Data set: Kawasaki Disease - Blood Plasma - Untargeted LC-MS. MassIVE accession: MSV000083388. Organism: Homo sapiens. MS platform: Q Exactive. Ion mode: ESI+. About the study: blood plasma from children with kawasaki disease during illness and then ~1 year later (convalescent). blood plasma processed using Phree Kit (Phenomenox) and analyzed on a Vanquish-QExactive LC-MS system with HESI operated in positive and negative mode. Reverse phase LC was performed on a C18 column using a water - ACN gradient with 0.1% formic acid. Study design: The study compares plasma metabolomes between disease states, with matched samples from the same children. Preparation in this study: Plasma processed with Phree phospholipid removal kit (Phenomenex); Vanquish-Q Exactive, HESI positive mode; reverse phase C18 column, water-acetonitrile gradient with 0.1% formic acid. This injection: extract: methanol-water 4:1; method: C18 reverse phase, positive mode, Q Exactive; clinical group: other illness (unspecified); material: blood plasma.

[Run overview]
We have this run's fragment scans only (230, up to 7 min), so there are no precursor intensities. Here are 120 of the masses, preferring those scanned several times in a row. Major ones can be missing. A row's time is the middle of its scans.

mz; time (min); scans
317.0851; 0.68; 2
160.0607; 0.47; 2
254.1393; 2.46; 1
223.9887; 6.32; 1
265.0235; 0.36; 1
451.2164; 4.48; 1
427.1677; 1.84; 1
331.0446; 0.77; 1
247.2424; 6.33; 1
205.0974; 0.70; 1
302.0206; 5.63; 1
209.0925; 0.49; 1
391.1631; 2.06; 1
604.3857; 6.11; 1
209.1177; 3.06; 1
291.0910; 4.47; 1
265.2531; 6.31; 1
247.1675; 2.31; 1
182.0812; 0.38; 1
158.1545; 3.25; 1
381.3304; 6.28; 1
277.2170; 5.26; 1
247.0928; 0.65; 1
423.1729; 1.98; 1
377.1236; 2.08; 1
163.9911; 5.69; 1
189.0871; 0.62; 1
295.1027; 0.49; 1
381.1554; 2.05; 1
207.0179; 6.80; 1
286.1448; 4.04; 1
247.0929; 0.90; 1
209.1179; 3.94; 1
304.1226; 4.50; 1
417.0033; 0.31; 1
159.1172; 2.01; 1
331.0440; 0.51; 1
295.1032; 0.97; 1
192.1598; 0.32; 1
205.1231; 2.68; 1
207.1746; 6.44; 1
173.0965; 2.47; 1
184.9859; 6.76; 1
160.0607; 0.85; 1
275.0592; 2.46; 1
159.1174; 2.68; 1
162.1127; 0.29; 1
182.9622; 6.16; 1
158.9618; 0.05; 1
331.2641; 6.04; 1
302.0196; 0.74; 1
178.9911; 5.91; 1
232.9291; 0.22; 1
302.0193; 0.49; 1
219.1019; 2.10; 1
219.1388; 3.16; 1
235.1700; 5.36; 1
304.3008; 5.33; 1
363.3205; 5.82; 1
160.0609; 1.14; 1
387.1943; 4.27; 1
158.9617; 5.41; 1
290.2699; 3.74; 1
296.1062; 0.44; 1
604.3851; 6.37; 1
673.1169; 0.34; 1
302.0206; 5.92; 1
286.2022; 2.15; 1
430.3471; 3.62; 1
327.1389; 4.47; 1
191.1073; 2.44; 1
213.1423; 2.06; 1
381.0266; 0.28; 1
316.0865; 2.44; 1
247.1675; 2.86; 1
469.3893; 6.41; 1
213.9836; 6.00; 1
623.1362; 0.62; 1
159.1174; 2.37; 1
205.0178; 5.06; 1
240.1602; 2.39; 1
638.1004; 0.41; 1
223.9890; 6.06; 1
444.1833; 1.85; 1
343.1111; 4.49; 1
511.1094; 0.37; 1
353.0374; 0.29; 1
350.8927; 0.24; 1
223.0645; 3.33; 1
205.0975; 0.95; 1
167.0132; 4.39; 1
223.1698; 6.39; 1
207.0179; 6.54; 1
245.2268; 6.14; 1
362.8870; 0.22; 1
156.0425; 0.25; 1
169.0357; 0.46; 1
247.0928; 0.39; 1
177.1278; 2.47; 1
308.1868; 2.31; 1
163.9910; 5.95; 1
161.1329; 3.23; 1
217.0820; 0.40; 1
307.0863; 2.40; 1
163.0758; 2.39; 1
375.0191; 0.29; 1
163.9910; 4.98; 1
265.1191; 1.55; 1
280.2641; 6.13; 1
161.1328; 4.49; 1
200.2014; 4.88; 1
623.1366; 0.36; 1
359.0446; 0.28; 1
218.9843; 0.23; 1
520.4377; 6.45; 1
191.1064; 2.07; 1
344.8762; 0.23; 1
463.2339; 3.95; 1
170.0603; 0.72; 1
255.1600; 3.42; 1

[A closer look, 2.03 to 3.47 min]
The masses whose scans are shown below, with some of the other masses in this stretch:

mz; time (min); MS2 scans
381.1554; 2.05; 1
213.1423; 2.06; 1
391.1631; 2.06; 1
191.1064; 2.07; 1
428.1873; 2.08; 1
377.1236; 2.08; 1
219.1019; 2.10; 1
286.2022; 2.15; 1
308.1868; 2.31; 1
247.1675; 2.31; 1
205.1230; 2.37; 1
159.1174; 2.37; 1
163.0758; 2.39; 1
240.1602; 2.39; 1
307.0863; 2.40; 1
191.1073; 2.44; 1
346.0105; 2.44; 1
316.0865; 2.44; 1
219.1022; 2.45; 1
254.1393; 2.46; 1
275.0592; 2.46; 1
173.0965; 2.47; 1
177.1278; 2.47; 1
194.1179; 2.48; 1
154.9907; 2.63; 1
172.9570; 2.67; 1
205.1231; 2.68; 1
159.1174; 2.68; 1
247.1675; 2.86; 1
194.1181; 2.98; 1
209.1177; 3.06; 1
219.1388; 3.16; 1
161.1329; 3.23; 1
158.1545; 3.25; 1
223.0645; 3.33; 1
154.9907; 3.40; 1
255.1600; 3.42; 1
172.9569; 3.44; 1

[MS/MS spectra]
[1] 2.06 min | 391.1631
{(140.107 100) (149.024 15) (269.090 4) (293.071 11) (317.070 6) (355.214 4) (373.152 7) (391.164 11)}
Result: Formula candidates: C16H28N2O7P+ 0.09. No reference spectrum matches.

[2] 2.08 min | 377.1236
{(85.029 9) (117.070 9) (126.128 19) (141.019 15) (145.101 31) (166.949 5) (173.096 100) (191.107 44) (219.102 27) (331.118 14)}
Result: Tentative composition C19H21O8+. Estimated probability 0.80.
Peaks: 85.029 C4H5O2+; 117.070 C9H9+; 141.019 C6H5O4+; 145.101 C11H13+; 173.096 C12H13O+; 191.107 C12H15O2+ (loss of C7H6O6); 219.102 C13H15O3+ (loss of C6H6O5); 331.118 C18H19O6+ (loss of CH2O2)

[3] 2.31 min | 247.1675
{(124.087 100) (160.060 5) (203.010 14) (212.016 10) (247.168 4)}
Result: Possibly a dimer of the ion at 124.087. No confident formula. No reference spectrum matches.

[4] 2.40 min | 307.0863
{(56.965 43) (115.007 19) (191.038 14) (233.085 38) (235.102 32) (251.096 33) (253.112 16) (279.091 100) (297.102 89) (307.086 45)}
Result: Likely calcium adduct ion: CaC14H19O5+. Estimated probability 0.90.

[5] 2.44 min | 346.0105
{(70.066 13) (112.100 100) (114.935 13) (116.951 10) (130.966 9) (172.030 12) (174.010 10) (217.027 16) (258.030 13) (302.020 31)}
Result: Mass differences fit CO2 to 302.020. Fragments with one fitting formula: 70.066 C4H8N+. No confident formula. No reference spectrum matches.

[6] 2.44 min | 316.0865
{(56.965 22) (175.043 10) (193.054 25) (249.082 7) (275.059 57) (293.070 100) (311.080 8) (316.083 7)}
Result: Likely calcium adduct ion: CaC15H18NO4+. Estimated probability 0.67.

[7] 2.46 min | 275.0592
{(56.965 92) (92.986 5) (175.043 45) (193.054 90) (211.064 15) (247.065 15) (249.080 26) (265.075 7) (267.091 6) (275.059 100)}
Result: Likely calcium adduct ion: CaC13H15O4+. Estimated probability 0.83.

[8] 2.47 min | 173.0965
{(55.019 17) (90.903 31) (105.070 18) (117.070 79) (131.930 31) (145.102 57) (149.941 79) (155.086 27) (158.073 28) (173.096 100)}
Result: The ion is C12H13O+. Possibly formed in the source. Estimated probability 0.94.
Peaks: 55.019 C3H3O+ (loss of C9H10); 105.070 C8H9+ (loss of C4H4O); 117.070 C9H9+ (loss of C3H4O); 145.102 C11H13+ (loss of CO); 155.086 C12H11+ (loss of H2O); 158.073 C11H10O+•; 173.096 C12H13O+ precursor

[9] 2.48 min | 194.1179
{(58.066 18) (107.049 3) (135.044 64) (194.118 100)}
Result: Tentatively (4-carboxyphenyl)methyl-trimethylazanium, C[N+](C)(C)Cc1ccc(C(=O)O)cc1 (C11H16NO2, [M]+). Estimated probability 0.57.
Structure candidates for C11H16NO2 [M]+, most likely first: (4-carboxyphenyl)methyl-trimethylazanium, C[N+](C)(C)Cc1ccc(C(=O)O)cc1: 0.57; (3-carboxyphenyl)methyl-trimethylazanium, C[N+](C)(C)Cc1cccc(C(=O)O)c1: 0.06; other: 0.37
Peaks: 58.066 C3H8N+ (loss of C8H8O2); 107.049 C7H7O+ (loss of C4H9NO); 135.044 C8H7O2+ (loss of C3H9N); 194.118 C11H16NO2+ precursor

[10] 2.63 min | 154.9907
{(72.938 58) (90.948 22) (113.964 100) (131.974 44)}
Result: Reads as inorganic or metal-containing ion. Estimated probability 0.80.

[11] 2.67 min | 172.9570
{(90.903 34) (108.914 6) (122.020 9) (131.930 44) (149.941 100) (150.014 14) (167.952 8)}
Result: Reads as inorganic or metal-containing ion. Estimated probability 0.80.

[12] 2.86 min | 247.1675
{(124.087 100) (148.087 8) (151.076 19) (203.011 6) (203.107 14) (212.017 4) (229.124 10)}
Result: The ion is C12H19N6+. This scan alone may not settle the call. Estimated probability 0.90.
Peaks: 124.087 C6H10N3+ (loss of C6H9N3); 148.087 C8H10N3+ (loss of C4H9N3)

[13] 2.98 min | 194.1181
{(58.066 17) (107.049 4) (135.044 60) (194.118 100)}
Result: Tentatively (4-carboxyphenyl)methyl-trimethylazanium, C[N+](C)(C)Cc1ccc(C(=O)O)cc1 (C11H16NO2, [M]+). Estimated probability 0.57.
Structure candidates for C11H16NO2 [M]+, most likely first: (4-carboxyphenyl)methyl-trimethylazanium, C[N+](C)(C)Cc1ccc(C(=O)O)cc1: 0.57; (3-carboxyphenyl)methyl-trimethylazanium, C[N+](C)(C)Cc1cccc(C(=O)O)c1: 0.06; other: 0.37
Peaks: 58.066 C3H8N+ (loss of C8H8O2); 107.049 C7H7O+ (loss of C4H9NO); 135.044 C8H7O2+ (loss of C3H9N); 194.118 C11H16NO2+ precursor

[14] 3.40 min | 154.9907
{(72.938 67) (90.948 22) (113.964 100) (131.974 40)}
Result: Reads as inorganic or metal-containing ion. Estimated probability 0.80.

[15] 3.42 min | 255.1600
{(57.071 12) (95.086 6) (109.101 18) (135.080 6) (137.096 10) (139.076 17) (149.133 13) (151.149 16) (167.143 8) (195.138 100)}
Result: Likely formula C14H22O4 ([M+H]+, ion C14H23O4+). Estimated probability 0.90.
Peaks: 57.071 C4H9+ (loss of C10H14O4); 95.086 C7H11+ (loss of C7H12O4); 109.101 C8H13+ (loss of C6H10O4); 135.080 C9H11O+ (loss of C5H12O3); 137.096 C9H13O+ (loss of C5H10O3); 139.076 C8H11O2+ (loss of C6H12O2); 149.133 C11H17+ (loss of C3H6O4); 151.149 C11H19+ (loss of C3H4O4); 167.143 C11H19O+ (loss of C3H4O3); 195.138 C12H19O2+ (loss of C2H4O2)

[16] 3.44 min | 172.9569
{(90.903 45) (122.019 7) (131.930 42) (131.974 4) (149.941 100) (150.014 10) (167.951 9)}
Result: Reads as inorganic or metal-containing ion. Estimated probability 0.80.

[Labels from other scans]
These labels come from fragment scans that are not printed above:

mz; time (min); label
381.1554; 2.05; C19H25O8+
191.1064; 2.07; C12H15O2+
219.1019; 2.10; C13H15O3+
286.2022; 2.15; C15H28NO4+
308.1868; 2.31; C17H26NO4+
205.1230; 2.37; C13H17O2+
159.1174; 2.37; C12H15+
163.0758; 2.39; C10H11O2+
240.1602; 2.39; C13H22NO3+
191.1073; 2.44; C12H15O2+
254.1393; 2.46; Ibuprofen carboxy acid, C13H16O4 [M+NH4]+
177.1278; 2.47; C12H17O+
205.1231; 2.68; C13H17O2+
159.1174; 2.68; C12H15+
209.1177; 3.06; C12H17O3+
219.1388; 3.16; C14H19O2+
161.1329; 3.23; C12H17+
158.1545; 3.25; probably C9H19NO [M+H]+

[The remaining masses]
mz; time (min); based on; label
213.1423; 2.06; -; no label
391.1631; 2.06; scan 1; no label
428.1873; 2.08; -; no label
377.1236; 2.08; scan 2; tentatively C19H21O8+
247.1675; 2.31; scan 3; no label
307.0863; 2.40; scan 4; probably a calcium adduct ion
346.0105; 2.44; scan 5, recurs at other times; no label (perhaps background, or a peak's tail)
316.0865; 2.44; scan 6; probably a calcium adduct ion
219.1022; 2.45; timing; probably [M+H-H2O]+ of the molecule that gives 254.1393 (Ibuprofen carboxy acid)
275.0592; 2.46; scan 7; probably a calcium adduct ion
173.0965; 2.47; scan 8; C12H13O+
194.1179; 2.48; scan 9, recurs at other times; tentatively (4-carboxyphenyl)methyl-trimethylazanium, C11H16NO2 [M]+, usually a lab contaminant (perhaps background, or a peak's tail)
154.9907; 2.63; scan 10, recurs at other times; probably an inorganic or metal-containing ion (perhaps background, or a peak's tail)
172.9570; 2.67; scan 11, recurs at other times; probably an inorganic or metal-containing ion (perhaps background, or a peak's tail)
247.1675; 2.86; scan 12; probably C12H19N6+
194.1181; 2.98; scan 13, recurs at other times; tentatively (4-carboxyphenyl)methyl-trimethylazanium, C11H16NO2 [M]+, usually a lab contaminant (perhaps background, or a peak's tail)
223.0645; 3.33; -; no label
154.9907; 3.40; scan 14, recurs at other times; probably an inorganic or metal-containing ion (perhaps background, or a peak's tail)
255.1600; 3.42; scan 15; probably C14H22O4 [M+H]+
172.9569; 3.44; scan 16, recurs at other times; probably an inorganic or metal-containing ion (perhaps background, or a peak's tail)

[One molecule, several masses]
- At 2.46 min, 2 masses probably come from one molecule, Ibuprofen carboxy acid (C13H16O4): 254.1393 [M+NH4]+ and 219.1022 [M+H-H2O]+.